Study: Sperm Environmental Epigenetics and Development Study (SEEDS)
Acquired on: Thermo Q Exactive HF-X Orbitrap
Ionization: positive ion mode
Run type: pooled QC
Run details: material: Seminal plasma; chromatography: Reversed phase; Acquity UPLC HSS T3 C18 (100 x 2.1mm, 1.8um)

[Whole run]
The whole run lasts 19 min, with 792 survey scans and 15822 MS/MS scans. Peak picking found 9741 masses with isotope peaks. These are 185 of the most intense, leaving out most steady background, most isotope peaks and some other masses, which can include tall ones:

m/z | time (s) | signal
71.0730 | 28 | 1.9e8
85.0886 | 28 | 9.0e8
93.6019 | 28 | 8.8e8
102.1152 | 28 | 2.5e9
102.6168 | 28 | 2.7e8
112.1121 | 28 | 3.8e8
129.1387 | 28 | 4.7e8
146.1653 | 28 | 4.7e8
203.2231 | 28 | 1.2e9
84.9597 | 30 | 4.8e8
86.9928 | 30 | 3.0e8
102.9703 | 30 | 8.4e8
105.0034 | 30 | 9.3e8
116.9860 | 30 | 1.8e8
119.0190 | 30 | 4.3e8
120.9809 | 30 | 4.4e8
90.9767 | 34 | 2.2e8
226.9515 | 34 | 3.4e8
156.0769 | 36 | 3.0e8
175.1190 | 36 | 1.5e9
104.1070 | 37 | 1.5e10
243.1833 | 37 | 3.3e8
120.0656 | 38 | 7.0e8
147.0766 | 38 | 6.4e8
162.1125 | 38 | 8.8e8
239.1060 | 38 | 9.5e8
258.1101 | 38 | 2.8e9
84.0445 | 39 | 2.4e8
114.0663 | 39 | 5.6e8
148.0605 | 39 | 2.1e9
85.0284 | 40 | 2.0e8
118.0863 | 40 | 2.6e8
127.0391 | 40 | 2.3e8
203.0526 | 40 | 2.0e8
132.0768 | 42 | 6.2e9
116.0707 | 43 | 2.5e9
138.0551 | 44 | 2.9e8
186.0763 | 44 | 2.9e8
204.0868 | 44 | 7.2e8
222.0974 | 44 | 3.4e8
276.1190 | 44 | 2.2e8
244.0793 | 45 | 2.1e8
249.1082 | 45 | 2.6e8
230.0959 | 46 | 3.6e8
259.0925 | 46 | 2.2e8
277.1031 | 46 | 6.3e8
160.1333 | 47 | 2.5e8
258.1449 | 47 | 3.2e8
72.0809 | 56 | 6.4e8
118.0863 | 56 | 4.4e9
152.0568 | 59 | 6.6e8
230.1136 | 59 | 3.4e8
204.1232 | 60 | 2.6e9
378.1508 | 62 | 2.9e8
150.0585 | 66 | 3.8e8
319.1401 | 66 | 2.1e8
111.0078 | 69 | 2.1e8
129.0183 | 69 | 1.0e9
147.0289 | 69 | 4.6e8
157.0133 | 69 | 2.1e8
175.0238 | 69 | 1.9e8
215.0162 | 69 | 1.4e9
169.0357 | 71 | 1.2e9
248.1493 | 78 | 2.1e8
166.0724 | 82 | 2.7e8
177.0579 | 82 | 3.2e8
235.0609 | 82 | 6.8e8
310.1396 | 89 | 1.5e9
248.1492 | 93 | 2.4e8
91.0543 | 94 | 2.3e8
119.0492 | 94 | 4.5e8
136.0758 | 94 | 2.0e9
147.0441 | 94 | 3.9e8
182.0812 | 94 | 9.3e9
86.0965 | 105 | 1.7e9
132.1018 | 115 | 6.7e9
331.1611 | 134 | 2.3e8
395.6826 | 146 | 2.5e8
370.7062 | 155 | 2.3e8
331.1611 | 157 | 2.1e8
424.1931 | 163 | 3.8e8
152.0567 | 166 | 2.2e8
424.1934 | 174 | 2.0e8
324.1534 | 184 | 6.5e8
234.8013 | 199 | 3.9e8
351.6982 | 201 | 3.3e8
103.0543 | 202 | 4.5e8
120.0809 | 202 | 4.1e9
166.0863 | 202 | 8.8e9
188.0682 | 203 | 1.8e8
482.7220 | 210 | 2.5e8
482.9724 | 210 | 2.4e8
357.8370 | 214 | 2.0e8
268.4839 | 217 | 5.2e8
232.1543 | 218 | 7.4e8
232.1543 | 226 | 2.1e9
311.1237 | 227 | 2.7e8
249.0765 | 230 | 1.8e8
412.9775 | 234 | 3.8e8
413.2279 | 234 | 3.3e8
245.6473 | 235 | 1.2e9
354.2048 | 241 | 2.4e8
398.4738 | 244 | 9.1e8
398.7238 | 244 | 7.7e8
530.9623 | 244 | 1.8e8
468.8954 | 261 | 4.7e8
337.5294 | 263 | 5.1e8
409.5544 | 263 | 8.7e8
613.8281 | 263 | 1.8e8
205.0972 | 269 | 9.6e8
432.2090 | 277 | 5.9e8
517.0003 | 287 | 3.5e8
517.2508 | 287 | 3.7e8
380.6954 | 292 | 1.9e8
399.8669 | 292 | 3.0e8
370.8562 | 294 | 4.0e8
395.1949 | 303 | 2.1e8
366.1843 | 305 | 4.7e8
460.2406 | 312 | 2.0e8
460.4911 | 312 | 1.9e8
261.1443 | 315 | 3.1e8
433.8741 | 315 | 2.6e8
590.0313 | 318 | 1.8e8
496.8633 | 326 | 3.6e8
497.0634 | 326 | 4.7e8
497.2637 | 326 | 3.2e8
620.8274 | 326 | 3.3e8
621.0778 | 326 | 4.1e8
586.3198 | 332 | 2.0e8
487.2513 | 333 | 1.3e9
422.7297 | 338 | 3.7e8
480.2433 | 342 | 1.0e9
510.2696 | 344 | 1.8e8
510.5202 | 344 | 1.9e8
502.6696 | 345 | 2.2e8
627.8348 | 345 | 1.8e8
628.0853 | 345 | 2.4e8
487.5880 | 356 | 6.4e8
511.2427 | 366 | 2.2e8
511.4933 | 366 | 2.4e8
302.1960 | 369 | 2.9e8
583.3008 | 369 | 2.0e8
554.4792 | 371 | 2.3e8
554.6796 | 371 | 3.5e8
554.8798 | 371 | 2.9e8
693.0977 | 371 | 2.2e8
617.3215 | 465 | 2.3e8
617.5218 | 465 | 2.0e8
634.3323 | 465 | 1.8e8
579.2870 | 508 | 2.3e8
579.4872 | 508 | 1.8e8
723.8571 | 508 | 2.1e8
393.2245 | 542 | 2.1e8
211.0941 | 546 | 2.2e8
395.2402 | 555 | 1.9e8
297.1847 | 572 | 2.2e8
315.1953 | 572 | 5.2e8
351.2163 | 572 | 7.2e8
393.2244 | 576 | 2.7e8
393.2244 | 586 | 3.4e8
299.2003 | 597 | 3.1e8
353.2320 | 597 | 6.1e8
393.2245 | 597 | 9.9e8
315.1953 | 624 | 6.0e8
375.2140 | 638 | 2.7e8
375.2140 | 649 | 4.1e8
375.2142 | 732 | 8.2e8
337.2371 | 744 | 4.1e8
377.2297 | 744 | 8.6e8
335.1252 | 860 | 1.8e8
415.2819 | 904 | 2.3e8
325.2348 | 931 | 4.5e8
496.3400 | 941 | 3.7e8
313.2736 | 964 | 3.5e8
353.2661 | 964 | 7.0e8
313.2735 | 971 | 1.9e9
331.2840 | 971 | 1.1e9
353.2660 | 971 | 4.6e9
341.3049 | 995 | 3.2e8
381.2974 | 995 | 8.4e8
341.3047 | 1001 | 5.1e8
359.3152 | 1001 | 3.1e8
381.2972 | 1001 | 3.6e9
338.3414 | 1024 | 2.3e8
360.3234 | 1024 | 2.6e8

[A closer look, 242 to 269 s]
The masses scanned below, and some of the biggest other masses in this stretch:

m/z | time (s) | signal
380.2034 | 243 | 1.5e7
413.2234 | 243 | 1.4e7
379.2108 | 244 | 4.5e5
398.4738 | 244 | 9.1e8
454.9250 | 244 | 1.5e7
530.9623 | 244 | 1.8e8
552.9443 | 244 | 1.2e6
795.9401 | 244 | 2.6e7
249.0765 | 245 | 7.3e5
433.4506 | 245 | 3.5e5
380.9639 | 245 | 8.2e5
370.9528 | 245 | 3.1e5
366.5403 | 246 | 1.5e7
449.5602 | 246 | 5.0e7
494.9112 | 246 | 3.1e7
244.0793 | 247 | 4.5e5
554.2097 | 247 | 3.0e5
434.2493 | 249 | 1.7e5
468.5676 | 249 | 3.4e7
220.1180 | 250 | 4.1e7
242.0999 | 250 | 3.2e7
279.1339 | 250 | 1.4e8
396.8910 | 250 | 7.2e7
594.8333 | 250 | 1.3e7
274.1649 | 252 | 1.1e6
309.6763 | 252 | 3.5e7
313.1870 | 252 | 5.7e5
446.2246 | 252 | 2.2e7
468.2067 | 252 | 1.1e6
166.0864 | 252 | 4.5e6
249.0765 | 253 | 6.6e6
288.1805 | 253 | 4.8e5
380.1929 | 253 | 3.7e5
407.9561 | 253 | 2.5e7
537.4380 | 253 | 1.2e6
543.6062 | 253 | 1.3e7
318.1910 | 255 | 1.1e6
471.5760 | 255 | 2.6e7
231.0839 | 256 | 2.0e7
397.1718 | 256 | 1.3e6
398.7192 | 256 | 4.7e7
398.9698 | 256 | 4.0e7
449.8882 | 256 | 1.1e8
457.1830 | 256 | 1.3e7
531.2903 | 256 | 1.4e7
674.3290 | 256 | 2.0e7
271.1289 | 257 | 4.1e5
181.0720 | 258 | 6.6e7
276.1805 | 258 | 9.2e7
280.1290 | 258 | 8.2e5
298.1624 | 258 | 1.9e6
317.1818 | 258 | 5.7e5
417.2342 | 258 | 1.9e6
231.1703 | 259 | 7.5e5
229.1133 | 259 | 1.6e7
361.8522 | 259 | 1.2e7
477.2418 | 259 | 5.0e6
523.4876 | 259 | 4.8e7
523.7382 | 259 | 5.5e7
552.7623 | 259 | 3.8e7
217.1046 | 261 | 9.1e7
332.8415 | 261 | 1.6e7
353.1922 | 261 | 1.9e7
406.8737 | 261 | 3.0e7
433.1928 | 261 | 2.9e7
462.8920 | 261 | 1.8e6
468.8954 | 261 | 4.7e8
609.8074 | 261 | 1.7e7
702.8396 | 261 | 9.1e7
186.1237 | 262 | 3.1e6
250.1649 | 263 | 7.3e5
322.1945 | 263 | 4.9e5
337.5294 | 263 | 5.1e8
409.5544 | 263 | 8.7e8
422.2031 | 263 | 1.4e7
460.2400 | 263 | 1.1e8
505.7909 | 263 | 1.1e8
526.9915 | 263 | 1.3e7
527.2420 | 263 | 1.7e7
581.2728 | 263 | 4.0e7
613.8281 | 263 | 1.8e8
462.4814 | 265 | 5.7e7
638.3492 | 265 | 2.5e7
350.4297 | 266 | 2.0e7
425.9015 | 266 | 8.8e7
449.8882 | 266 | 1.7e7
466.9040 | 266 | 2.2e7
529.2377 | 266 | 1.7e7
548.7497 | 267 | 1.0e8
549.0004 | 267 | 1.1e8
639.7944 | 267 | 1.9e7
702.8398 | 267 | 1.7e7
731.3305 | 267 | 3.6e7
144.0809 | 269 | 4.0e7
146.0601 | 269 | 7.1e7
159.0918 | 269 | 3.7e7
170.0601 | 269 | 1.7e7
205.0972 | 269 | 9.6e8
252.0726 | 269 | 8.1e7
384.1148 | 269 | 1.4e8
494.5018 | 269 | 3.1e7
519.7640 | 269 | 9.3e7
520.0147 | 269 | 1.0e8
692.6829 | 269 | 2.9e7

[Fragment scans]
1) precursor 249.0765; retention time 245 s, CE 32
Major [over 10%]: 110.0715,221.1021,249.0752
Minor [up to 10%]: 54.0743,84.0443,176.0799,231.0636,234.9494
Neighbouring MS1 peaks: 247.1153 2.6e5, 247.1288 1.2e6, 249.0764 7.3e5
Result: Small ions: 110.0715 C5H8N3+, 84.0443 C4H6NO+. Commonly read as 110.0715 (histidine immonium), 84.0443 (glutamate or glutamine fragment), though other structures fit.

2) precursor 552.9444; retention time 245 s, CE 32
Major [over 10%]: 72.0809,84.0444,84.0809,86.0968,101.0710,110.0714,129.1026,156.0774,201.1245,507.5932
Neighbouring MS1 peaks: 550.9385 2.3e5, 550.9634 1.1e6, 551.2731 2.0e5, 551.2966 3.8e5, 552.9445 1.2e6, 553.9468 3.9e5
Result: Small ions: 129.1026 C6H13N2O+, 110.0714 C5H8N3+, 101.0710 C4H9N2O+, 86.0968 C5H12N+, 84.0809 C5H10N+, 84.0444 C4H6NO+, 72.0809 C4H10N+. Commonly read as 110.0714 (histidine immonium), 86.0968 (leucine or isoleucine immonium), 84.0809 (lysine or pipecolate immonium), though other structures fit.

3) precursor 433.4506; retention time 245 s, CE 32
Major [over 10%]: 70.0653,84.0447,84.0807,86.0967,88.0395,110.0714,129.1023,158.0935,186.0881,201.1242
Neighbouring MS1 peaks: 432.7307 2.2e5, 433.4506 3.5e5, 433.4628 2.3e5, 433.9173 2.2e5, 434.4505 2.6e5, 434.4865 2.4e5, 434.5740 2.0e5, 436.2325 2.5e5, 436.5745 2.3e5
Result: Small ions: 129.1023 C6H13N2O+, 110.0714 C5H8N3+, 88.0395 C3H6NO2+, 86.0967 C5H12N+, 84.0807 C5H10N+, 84.0447 C4H6NO+, 70.0653 C4H8N+. Commonly read as 110.0714 (histidine immonium), 86.0967 (leucine or isoleucine immonium), 84.0807 (lysine or pipecolate immonium), though other structures fit. The spectrum may be mixed.

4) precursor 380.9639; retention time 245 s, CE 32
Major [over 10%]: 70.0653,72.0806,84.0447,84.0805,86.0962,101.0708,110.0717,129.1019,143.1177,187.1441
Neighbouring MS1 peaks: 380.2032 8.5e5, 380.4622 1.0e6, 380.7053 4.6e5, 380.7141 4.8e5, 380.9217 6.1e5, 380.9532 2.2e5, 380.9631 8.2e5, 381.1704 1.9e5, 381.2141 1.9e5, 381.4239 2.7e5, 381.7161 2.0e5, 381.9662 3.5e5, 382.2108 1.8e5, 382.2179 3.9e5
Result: Small ions: 143.1177 C7H15N2O+, 110.0717 C5H8N3+, 101.0708 C4H9N2O+, 86.0962 C5H12N+, 84.0805 C5H10N+, 84.0447 C4H6NO+, 72.0806 C4H10N+, 70.0653 C4H8N+. Commonly read as 110.0717 (histidine immonium), 86.0962 (leucine or isoleucine immonium), 84.0805 (lysine or pipecolate immonium), though other structures fit. The spectrum may be mixed.

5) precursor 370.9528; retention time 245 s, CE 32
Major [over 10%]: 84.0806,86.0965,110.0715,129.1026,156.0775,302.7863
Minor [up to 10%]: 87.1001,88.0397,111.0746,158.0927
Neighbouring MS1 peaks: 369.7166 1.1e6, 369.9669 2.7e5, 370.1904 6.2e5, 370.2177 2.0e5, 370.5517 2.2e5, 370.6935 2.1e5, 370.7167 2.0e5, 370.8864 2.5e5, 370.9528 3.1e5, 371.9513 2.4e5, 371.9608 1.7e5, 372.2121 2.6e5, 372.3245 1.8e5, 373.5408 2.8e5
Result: Small ions: 158.0927 C6H12N3O2+, 129.1026 C6H13N2O+, 110.0715 C5H8N3+, 88.0397 C3H6NO2+, 86.0965 C5H12N+, 84.0806 C5H10N+. Commonly read as 110.0715 (histidine immonium), 86.0965 (leucine or isoleucine immonium), 84.0806 (lysine or pipecolate immonium), though other structures fit. The spectrum may be mixed.

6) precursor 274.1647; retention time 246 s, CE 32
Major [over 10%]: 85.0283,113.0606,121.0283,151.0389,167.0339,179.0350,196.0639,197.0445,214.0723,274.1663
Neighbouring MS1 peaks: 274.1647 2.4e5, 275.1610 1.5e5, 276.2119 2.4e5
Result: Tentatively the lipid CAR 6:1;O (C13H23NO5, [M+H]+). A better scan would help confirm this. (p = 0.54).
Fragment ions: 85.0283 C4H5O2+ | 113.0606 C6H9O2+ | 121.0283 C7H5O2+ | 274.1663 C13H24NO5+ (precursor)

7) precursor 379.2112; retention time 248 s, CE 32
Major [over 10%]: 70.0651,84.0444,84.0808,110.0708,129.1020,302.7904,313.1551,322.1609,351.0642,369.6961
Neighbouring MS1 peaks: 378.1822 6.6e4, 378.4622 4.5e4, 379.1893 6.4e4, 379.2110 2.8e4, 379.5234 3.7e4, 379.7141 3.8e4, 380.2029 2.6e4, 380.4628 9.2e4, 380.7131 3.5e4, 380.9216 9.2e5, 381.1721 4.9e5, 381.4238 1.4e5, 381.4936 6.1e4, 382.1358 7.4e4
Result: Small ions: 129.1020 C6H13N2O+, 110.0708 C5H8N3+, 84.0808 C5H10N+, 84.0444 C4H6NO+, 70.0651 C4H8N+. Commonly read as 110.0708 (histidine immonium), 84.0808 (lysine or pipecolate immonium), 84.0444 (glutamate or glutamine fragment), though other structures fit. The spectrum may be mixed.

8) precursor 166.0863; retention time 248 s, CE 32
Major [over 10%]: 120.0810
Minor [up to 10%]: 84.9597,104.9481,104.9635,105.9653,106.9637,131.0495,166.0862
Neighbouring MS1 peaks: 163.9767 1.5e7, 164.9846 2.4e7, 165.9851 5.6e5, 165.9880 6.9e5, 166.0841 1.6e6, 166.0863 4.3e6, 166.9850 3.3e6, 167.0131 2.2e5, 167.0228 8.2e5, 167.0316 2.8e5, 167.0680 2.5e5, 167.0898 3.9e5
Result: Ion formula C9H12NO2+; adduct and structure open. A better scan would help confirm this. (p = 0.98).
Fragment ions: 120.0810 C8H10N+ | 166.0862 C9H12NO2+ (precursor)

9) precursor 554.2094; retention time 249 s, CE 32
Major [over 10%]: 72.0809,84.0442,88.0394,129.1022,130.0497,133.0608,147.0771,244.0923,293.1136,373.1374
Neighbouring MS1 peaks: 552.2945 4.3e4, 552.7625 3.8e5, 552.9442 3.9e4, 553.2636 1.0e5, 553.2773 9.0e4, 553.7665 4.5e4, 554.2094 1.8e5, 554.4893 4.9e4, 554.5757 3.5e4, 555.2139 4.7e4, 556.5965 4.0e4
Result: C23H32N5O11+; most likely C23H31N5O11 as [M+H]+. No structure assigned. (p = 1.00).
Possible structures for C23H31N5O11 [M+H]+ (probability): NC(=O)CCC(NC(=O)C(N)CC(=O)O)C(=O)NC(CCC(=O)O)C(=O)NC(Cc1ccc(O)cc1)C(=O)O (in silico): 15% | something else: 85%
Fragment ions: 72.0809 C4H10N+ | 84.0442 C4H6NO+ | 88.0394 C3H6NO2+ | 129.1022 C6H13N2O+ | 130.0497 C5H8NO3+ | 133.0608 C4H9N2O3+ | 147.0771 C5H11N2O3+ | 244.0923 C9H14N3O5+ | 293.1136 C14H17N2O5+

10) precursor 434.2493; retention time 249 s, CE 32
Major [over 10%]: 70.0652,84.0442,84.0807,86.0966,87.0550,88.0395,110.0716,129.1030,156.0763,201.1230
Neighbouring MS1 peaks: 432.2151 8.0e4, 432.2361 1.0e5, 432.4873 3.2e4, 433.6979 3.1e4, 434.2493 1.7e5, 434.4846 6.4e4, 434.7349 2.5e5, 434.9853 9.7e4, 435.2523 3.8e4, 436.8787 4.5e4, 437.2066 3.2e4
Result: Tentative formulas, best first: C19H36N3O8+ 0.71. If right, neutral C19H35N3O8, [M+H]+. Under C19H36N3O8+: assigned ions: 201.1230 C9H17N2O3+, 156.0763 C6H10N3O2+, 129.1030 C6H13N2O+, 110.0716 C5H8N3+, 88.0395 C3H6NO2+, 87.0550 C3H7N2O+, 86.0966 C5H12N+, 84.0807 C5H10N+, 84.0442 C4H6NO+, 70.0652 C4H8N+. The spectrum may be mixed.

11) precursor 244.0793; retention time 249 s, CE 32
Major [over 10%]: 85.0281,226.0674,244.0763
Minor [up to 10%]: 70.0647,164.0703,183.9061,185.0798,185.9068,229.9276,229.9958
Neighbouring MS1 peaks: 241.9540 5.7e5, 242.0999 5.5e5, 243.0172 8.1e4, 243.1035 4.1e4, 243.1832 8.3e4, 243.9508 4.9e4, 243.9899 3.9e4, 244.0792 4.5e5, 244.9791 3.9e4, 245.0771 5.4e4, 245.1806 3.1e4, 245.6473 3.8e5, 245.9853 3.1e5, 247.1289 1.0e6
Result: Small ions: 85.0281 C4H5O2+, 70.0647 C4H8N+. Commonly read as 70.0647 (proline immonium), though other structures fit.

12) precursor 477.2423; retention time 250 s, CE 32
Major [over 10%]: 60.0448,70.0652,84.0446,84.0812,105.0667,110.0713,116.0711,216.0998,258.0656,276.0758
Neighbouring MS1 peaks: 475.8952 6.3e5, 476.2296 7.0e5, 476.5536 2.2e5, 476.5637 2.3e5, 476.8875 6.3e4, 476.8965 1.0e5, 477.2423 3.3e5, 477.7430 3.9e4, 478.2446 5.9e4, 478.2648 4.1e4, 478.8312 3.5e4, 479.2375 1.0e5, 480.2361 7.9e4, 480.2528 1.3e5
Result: Small ions: 116.0711 C5H10NO2+, 110.0713 C5H8N3+, 84.0812 C5H10N+, 84.0446 C4H6NO+, 70.0652 C4H8N+, 60.0448 C2H6NO+. Commonly read as 110.0713 (histidine immonium), 84.0812 (lysine or pipecolate immonium), 84.0446 (glutamate or glutamine fragment), though other structures fit. The spectrum may be mixed.

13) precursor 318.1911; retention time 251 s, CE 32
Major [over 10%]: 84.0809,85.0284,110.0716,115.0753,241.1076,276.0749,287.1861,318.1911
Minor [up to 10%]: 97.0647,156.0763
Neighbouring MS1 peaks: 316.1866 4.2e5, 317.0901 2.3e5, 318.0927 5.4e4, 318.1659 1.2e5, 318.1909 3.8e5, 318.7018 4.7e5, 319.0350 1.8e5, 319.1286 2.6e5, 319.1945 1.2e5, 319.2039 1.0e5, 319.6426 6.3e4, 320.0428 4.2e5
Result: Tentatively the lipid CAR 8:1;O2 (C15H27NO6, [M+H]+). The spectrum may be mixed.

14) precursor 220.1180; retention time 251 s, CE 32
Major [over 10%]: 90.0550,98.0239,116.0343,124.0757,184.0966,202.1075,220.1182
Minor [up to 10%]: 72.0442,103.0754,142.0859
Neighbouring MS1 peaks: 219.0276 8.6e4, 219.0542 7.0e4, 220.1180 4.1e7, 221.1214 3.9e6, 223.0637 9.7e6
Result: pantothenic acid, C9H17NO5, [M+H]+, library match (level 2). SMILES CC(C)(CO)C(O)C(=O)NCCC(=O)O.
Fragment ions: 72.0442 C3H6NO+ | 90.0550 C3H8NO2+ | 98.0239 C4H4NO2+ | 103.0754 C5H11O2+ | 116.0343 C4H6NO3+ | 124.0757 C7H10NO+ | 142.0859 C7H12NO2+ | 184.0966 C9H14NO3+ | 202.1075 C9H16NO4+ | 220.1182 C9H18NO5+ (precursor)

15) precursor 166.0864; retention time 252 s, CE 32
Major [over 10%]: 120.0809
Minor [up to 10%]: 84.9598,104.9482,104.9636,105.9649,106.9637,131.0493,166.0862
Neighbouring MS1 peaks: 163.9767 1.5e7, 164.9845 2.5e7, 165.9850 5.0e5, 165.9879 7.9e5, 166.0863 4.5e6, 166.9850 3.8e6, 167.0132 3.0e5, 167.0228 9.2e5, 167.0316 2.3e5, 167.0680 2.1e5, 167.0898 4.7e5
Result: C9H12NO2+; most likely C9H11NO2 as [M+H]+. No structure assigned. A better scan would help confirm this. (p = 0.93).
Fragment ions: 120.0809 C8H10N+ | 131.0493 C9H7O+ | 166.0862 C9H12NO2+ (precursor)

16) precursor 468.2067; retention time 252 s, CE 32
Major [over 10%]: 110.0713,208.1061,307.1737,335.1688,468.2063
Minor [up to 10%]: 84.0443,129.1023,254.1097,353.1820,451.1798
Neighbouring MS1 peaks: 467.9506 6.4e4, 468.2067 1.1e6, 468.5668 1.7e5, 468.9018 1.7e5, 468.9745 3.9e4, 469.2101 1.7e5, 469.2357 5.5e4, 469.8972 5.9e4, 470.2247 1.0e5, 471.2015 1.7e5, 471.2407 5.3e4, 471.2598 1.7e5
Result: C18H31N5NaO8+; most likely C18H31N5O8 as [M+Na]+. No structure assigned. (p = 0.99).
Possible structures for C18H31N5O8 [M+Na]+ (probability): CC(C)C(NC(=O)C(N)CC(N)=O)C(=O)NC(C(=O)NC(CC(=O)O)C(=O)O)C(C)C (in silico): 18% | something else: 82%
Fragment ions: 84.0443 C4H6NO+ | 110.0713 C5H8N3+ | 129.1023 C6H13N2O+ | 208.1061 C8H15N3NaO2+ | 254.1097 C6H16N5O6+ | 307.1737 C13H24N4NaO3+ | 353.1820 C16H25N4O5+ | 451.1798 C18H28N4NaO8+ | 468.2063 C18H31N5NaO8+ (precursor)

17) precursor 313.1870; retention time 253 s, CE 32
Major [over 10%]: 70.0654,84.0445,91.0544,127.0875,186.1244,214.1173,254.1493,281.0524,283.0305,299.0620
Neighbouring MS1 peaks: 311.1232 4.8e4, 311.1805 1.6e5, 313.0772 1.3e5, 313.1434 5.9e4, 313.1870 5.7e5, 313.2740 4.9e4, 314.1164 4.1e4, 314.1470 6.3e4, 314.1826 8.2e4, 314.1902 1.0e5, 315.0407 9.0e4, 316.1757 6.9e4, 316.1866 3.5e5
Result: Small ions: 91.0544 C7H7+, 84.0445 C4H6NO+, 70.0654 C4H8N+. Commonly read as 91.0544 (benzyl or tropylium), 70.0654 (proline immonium), though other structures fit.

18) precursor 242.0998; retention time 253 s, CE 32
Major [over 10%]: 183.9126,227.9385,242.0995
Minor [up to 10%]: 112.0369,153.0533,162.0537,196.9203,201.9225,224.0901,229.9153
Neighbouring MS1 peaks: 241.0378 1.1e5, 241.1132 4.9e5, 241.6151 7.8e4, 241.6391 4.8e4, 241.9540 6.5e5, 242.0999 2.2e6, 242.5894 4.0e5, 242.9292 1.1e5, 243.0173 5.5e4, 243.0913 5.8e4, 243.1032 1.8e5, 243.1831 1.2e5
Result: Elutes with scan 14, and together they fit one molecule, C9H17NO5, as [M+H]+ there and [M+Na]+ here. That would make the ion C9H17NNaO5+.

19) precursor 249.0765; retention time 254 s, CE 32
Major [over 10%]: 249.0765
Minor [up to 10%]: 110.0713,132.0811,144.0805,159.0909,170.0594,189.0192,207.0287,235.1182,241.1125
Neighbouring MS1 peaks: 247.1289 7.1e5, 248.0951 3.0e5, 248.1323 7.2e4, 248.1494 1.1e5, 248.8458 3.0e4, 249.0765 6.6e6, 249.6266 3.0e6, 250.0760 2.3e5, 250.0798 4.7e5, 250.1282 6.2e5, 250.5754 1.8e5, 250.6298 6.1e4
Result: Mass differences fit C3H6 to 207.0287. Small ions: 110.0713 C5H8N3+. Commonly read as 110.0713 (histidine immonium), though other structures fit.

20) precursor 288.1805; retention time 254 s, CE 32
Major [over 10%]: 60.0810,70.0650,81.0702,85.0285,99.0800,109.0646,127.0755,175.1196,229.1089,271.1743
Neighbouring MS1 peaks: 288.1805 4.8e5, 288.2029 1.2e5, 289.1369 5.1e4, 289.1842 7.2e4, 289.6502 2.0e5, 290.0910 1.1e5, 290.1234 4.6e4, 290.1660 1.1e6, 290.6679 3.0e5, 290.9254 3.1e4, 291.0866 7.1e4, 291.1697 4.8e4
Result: CAR 7:1;O, C14H25NO5, [M+H]+; acylcarnitine by its class-specific fragments.
Fragment ions: 60.0810 C3H10N+ | 70.0650 C4H8N+ | 81.0702 C6H9+ | 85.0285 C4H5O2+ | 99.0800 C6H11O+ | 109.0646 C7H9O+ | 127.0755 C7H11O2+

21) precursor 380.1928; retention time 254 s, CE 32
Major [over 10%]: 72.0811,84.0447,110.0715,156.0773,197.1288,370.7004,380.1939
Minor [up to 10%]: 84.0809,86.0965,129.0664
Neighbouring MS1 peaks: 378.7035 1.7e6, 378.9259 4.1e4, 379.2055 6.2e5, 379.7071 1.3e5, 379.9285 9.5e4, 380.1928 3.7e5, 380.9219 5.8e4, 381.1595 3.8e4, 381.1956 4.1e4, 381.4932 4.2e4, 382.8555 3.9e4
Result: Best ion formula, uncertain: C17H26N5O5+. (p = 0.74).
Fragment ions: 72.0811 C4H10N+ | 84.0447 C4H6NO+ | 84.0809 C5H10N+ | 86.0965 C5H12N+ | 110.0715 C5H8N3+ | 129.0664 C5H9N2O2+ | 156.0773 C6H10N3O2+ | 197.1288 C10H17N2O2+ | 380.1939 C17H26N5O5+ (precursor)

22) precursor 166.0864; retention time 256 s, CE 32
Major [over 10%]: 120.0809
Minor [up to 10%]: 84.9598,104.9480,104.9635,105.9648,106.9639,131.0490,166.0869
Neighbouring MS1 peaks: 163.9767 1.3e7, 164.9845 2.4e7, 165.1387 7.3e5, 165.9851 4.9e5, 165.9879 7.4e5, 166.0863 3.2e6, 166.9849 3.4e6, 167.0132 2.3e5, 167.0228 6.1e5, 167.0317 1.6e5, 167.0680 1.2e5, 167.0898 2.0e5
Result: C9H12NO2+; most likely C9H11NO2 as [M+H]+. No structure assigned. A better scan would help confirm this. (p = 0.93).
Fragment ions: 120.0809 C8H10N+ | 166.0869 C9H12NO2+ (precursor)

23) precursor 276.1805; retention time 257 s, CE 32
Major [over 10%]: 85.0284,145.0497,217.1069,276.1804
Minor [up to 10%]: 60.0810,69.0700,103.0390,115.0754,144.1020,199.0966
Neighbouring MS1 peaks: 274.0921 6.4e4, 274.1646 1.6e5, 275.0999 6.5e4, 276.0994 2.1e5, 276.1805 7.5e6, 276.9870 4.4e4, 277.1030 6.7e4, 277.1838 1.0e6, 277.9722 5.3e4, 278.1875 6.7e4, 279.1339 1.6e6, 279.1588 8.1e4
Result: Lipid: CAR 6:0;O (C13H25NO5, [M+H]+).
Fragment ions: 60.0810 C3H10N+ | 69.0700 C5H9+ | 85.0284 C4H5O2+ | 103.0390 C4H7O3+ | 115.0754 C6H11O2+ | 144.1020 C7H14NO2+ | 145.0497 C6H9O4+ | 199.0966 C10H15O4+ | 217.1069 C10H17O5+ | 276.1804 C13H26NO5+ (precursor)

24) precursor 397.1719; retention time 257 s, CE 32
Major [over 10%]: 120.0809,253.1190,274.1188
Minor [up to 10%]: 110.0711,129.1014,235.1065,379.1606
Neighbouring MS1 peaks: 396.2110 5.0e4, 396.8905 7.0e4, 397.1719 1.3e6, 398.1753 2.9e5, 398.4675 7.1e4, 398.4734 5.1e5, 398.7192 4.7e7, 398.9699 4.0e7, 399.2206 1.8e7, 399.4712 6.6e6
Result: C17H25N4O7+; most likely C17H24N4O7 as [M+H]+. No structure assigned. (p = 1.00).
Possible structures for C17H24N4O7 [M+H]+ (probability): NCC(=O)NC(CO)C(=O)NC(Cc1ccccc1)C(=O)NC(CO)C(=O)O (in silico): 22% | something else: 78%
Fragment ions: 120.0809 C8H10N+ | 253.1190 C12H17N2O4+ | 274.1188 C14H16N3O3+

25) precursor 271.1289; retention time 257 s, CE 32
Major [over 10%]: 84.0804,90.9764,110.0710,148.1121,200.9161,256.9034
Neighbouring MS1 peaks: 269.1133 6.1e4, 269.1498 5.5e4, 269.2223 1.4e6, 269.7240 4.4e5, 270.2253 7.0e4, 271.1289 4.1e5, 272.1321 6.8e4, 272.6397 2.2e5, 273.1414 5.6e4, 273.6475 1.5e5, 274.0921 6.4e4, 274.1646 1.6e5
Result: Ion formula C12H19N2O5+; adduct and structure open. Another ion of the same compound would help confirm this. (p = 0.95).
Fragment ions: 84.0804 C5H10N+ | 148.1121 C10H14N+

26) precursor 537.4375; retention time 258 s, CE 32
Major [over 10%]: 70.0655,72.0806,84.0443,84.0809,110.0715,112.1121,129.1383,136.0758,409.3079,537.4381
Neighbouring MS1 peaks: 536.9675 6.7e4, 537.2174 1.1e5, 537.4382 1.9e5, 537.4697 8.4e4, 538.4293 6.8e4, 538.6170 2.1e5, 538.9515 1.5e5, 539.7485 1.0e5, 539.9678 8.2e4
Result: Small ions: 136.0758 C8H10NO+, 129.1383 C7H17N2+, 112.1121 C7H14N+, 110.0715 C5H8N3+, 84.0809 C5H10N+, 84.0443 C4H6NO+, 72.0806 C4H10N+, 70.0655 C4H8N+. Commonly read as 136.0758 (tyrosine immonium), 110.0715 (histidine immonium), 84.0809 (lysine or pipecolate immonium), though other structures fit. Tentative formulas, best first: C30H57N4O4+ 0.15. The spectrum may be mixed.

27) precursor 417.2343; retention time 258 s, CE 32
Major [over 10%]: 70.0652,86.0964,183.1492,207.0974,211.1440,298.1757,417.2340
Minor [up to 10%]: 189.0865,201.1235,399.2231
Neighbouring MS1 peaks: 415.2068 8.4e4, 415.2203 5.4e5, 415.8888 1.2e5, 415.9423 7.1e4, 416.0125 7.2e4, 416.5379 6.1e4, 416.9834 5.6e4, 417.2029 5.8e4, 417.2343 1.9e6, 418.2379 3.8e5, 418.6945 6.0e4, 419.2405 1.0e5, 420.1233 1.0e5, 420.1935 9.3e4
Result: C18H33N4O7+; most likely C18H32N4O7 as [M+H]+. No structure assigned. (p = 1.00). Likely class: Polypeptides.
Possible structures for C18H32N4O7 [M+H]+ (probability): CC(C)CC(NC(=O)C1CCCN1)C(=O)NC(CO)C(=O)NC(C(=O)O)C(C)O (in silico): 12% | CCC(C)C(NC(=O)C1CCCN1)C(=O)NC(CO)C(=O)NC(C(=O)O)C(C)O (in silico): 6% | something else: 82%
Fragment ions: 70.0652 C4H8N+ | 86.0964 C5H12N+ | 183.1492 C10H19N2O+ | 189.0865 C7H13N2O4+ | 201.1235 C9H17N2O3+ | 207.0974 C7H15N2O5+ | 211.1440 C11H19N2O2+ | 298.1757 C14H24N3O4+ | 417.2340 C18H33N4O7+ (precursor)

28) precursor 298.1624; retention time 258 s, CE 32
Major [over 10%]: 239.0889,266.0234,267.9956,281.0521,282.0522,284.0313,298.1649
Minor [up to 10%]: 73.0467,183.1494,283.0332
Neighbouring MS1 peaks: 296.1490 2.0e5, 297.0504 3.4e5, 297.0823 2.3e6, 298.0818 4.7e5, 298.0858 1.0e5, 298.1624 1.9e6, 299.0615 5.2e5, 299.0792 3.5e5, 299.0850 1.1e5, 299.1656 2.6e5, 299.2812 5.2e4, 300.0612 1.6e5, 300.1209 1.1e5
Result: Comes out with scan 23, and the two masses fit one molecule, C13H25NO5, as [M+H]+ there and [M+Na]+ here. The ion is then C13H25NNaO5+.
Fragment ions: 239.0889 C10H16NaO5+ | 298.1649 C13H25NNaO5+ (precursor)

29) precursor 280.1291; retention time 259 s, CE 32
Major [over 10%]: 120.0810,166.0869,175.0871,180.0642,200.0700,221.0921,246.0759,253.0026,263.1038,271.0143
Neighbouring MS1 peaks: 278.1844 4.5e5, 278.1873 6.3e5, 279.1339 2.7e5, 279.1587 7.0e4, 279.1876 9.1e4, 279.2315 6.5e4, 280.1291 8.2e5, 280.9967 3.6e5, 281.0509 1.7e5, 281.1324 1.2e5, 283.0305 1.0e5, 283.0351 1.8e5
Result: [M+H]+ of C13H17N3O4; probably asparaginyl-phenylalanine, NC(=O)CC(N)C(=O)NC(Cc1ccccc1)C(=O)O or a near isomer. (p = 0.88). Likely class: Carboxylic acids and derivatives.
Possible structures for C13H17N3O4 [M+H]+ (probability): asparaginyl-phenylalanine, NC(=O)CC(N)C(=O)NC(Cc1ccccc1)C(=O)O: 47% | something else: 53%
Fragment ions: 120.0810 C8H10N+ | 166.0869 C9H12NO2+ | 175.0871 C10H11N2O+ | 200.0700 C12H10NO2+ | 221.0921 C11H13N2O3+ | 263.1038 C13H15N2O4+

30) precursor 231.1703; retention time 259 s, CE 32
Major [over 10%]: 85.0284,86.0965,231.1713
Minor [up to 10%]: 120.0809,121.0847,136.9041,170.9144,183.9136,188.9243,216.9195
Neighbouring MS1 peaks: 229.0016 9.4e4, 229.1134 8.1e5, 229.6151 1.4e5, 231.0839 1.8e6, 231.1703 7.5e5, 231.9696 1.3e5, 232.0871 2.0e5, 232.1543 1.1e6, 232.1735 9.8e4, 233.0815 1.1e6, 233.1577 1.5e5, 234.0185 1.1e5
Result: Best ion formula, uncertain: C11H23N2O3+. A better scan would help confirm this. (p = 0.82) The spectrum may be mixed.
Fragment ions: 85.0284 C4H5O2+ | 86.0965 C5H12N+ | 120.0809 C8H10N+ | 231.1713 C11H23N2O3+ (precursor)

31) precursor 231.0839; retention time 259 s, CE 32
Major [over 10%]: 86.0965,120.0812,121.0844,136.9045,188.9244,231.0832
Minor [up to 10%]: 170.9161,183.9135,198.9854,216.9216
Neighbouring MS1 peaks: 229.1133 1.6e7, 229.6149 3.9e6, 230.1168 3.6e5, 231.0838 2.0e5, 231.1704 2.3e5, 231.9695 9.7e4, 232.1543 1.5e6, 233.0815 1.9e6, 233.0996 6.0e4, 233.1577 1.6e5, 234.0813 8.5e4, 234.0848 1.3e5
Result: No annotation. The spectrum may be mixed.

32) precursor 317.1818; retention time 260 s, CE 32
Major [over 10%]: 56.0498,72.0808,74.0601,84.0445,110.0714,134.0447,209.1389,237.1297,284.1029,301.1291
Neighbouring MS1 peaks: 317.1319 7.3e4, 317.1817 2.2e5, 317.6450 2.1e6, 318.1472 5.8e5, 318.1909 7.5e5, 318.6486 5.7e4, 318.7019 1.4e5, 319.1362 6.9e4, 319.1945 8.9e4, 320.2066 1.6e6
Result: C13H25N4O5+; most likely C13H24N4O5 as [M+H]+. No structure assigned. A better scan would help confirm this. (p = 0.92) The spectrum may be mixed.
Possible structures for C13H24N4O5 [M+H]+ (probability): Asn-Ala-Leu, CC(C)CC(NC(=O)C(C)NC(=O)C(N)CC(N)=O)C(=O)O: 17% | Asn-Ala-Ile, CCC(C)C(NC(=O)C(C)NC(=O)C(N)CC(N)=O)C(=O)O: 10% | something else: 73%
Fragment ions: 56.0498 C3H6N+ | 72.0808 C4H10N+ | 74.0601 C3H8NO+ | 84.0445 C4H6NO+ | 110.0714 C5H8N3+ | 134.0447 C4H8NO4+ | 209.1389 C9H21O5+

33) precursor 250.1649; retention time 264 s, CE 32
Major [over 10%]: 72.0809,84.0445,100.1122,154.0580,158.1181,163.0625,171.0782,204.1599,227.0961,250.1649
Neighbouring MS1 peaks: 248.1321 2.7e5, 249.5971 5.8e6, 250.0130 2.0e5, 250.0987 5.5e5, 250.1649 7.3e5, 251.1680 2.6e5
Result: Mass differences fit CH2O2 to 204.1599. Small ions: 158.1181 C8H16NO2+, 100.1122 C6H14N+, 72.0809 C4H10N+. The spectrum may be mixed.

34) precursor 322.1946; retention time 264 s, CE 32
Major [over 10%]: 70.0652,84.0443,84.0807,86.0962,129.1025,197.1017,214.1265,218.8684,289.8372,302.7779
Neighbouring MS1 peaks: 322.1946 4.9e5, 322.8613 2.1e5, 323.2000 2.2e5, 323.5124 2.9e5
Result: Small ions: 129.1025 C6H13N2O+, 86.0962 C5H12N+, 84.0807 C5H10N+, 84.0443 C4H6NO+, 70.0652 C4H8N+. Commonly read as 86.0962 (leucine or isoleucine immonium), 84.0807 (lysine or pipecolate immonium), 84.0443 (glutamate or glutamine fragment), though other structures fit.

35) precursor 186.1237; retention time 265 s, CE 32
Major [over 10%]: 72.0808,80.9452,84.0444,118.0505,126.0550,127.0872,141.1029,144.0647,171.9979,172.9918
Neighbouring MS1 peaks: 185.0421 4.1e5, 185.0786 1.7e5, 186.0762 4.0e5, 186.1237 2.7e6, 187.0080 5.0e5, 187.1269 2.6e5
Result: Best ion formula, uncertain: C8H16N3O2+. A better scan would help confirm this. (p = 0.87).
Possible structures for C8H17N3O3 [M+H-H2O]+ (probability): 2-amino-N-(2-hydroxy-2-methylpropyl)butanediamide, CC(C)(O)CNC(=O)C(N)CC(N)=O: 10% | something else: 90%
Fragment ions: 72.0808 C4H10N+ | 84.0444 C4H6NO+ | 126.0550 C6H8NO2+ | 127.0872 C6H11N2O+ | 141.1029 C7H13N2O+

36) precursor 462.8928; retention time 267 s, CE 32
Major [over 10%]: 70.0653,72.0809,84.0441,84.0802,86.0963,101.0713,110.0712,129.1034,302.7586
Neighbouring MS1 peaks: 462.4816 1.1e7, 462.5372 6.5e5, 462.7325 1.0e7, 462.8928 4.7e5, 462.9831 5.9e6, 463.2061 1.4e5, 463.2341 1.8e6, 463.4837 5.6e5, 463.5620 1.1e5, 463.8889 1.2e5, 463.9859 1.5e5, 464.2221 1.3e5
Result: Small ions: 110.0712 C5H8N3+, 101.0713 C4H9N2O+, 86.0963 C5H12N+, 84.0441 C4H6NO+, 72.0809 C4H10N+, 70.0653 C4H8N+. Commonly read as 110.0712 (histidine immonium), 86.0963 (leucine or isoleucine immonium), 84.0441 (glutamate or glutamine fragment), though other structures fit. The spectrum may be mixed.

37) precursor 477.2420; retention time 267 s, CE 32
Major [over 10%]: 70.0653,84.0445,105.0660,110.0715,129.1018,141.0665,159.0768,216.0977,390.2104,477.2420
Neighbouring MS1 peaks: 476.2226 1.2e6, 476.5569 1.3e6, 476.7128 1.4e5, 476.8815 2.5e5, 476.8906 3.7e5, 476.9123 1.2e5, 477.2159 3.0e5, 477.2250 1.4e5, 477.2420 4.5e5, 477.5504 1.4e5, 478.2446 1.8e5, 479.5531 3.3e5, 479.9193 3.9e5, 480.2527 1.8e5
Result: Small ions: 159.0768 C6H11N2O3+, 141.0665 C6H9N2O2+, 110.0715 C5H8N3+, 105.0660 C3H9N2O2+, 84.0445 C4H6NO+, 70.0653 C4H8N+. Commonly read as 110.0715 (histidine immonium), 84.0445 (glutamate or glutamine fragment), 70.0653 (proline immonium), though other structures fit. Tentative formulas, best first: C17H33N8O8+ 0.12. The spectrum may be mixed.

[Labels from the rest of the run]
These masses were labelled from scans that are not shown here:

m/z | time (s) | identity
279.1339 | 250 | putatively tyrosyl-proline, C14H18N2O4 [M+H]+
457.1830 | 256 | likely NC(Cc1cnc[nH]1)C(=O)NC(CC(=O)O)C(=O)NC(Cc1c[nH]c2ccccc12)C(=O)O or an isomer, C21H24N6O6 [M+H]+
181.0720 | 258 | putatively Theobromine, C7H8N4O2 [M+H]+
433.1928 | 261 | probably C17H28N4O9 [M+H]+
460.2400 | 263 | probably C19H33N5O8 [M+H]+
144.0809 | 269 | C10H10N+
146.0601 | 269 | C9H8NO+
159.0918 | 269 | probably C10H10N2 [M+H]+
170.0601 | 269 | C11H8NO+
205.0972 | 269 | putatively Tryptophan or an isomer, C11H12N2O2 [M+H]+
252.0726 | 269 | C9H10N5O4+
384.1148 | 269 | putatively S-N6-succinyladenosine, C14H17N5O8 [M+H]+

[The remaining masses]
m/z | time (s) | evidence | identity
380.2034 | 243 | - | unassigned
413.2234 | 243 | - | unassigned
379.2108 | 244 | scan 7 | unassigned
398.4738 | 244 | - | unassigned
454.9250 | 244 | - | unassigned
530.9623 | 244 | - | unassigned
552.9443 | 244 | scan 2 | unassigned
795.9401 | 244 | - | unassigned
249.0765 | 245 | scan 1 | unassigned
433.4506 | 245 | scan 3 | unassigned
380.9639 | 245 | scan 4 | unassigned
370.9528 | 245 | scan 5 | unassigned
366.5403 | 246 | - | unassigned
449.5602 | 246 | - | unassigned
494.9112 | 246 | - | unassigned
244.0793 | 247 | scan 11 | unassigned
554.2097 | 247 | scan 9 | probably C23H31N5O11 [M+H]+
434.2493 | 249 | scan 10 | unassigned
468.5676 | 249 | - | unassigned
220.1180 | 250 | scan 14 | putatively pantothenic acid, C9H17NO5 [M+H]+
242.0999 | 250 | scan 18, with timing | probably [M+Na]+ of the molecule that gives 220.1180 (putatively pantothenic acid)
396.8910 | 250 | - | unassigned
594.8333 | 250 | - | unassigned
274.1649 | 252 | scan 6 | tentatively CAR 6:1;O, C13H23NO5 [M+H]+
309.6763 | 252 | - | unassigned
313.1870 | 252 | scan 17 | unassigned
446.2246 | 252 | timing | probably [M+H]+ of the molecule that gives 468.2067 (C18H31N5O8)
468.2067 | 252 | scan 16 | probably C18H31N5O8 [M+Na]+
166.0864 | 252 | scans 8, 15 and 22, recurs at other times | probably C9H11NO2 [M+H]+ (perhaps background, or a peak's tail)
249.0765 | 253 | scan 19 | unassigned
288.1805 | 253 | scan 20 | CAR 7:1;O, C14H25NO5 [M+H]+
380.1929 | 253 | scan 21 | tentatively C17H26N5O5+
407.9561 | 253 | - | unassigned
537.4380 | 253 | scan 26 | unassigned
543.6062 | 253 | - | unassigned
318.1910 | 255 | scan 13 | tentatively CAR 8:1;O2, C15H27NO6 [M+H]+ (the spectrum may be mixed)
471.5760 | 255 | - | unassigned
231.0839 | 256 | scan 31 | unassigned
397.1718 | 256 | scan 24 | probably C17H24N4O7 [M+H]+
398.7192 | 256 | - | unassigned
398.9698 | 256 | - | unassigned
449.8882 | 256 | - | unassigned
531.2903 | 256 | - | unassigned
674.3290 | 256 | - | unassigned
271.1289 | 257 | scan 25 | probably C12H19N2O5+
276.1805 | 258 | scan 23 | CAR 6:0;O, C13H25NO5 [M+H]+
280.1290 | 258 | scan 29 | likely asparaginyl-phenylalanine or an isomer, C13H17N3O4 [M+H]+
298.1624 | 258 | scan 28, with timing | probably [M+Na]+ of the molecule that gives 276.1805 (CAR 6:0;O)
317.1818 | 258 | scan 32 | probably C13H24N4O5 [M+H]+ (the spectrum may be mixed)
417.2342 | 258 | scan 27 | probably C18H32N4O7 [M+H]+
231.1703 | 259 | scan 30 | tentatively C11H23N2O3+ (the spectrum may be mixed)
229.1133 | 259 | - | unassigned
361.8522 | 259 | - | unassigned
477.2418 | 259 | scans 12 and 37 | unassigned
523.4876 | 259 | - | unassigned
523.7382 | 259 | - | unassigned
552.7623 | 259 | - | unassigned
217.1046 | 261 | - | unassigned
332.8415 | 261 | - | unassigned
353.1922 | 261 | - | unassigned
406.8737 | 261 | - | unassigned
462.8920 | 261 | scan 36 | unassigned
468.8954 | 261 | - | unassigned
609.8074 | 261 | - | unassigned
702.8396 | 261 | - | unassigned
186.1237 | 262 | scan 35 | tentatively C8H16N3O2+
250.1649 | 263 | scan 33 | unassigned
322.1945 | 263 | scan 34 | unassigned
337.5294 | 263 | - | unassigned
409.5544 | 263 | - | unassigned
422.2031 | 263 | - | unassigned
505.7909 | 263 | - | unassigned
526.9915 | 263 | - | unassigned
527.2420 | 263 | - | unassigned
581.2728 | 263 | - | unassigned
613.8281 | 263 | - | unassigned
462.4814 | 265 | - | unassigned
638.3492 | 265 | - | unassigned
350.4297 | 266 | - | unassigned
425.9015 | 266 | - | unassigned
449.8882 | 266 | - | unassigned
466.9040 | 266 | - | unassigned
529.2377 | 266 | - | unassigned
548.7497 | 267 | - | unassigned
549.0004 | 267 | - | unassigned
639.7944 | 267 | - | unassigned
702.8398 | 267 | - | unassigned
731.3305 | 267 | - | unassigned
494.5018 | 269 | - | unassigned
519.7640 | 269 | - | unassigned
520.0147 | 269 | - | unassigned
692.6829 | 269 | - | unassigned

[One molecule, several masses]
- At 250 s, 2 masses probably come from one molecule, putatively pantothenic acid (C9H17NO5): 220.1180 [M+H]+ and 242.0999 [M+Na]+.
- At 252 s, 2 masses probably come from one molecule, C18H31N5O8: 468.2067 [M+Na]+ and 446.2246 [M+H]+.
- At 258 s, 2 masses probably come from one molecule, CAR 6:0;O (C13H25NO5): 276.1805 [M+H]+ and 298.1624 [M+Na]+.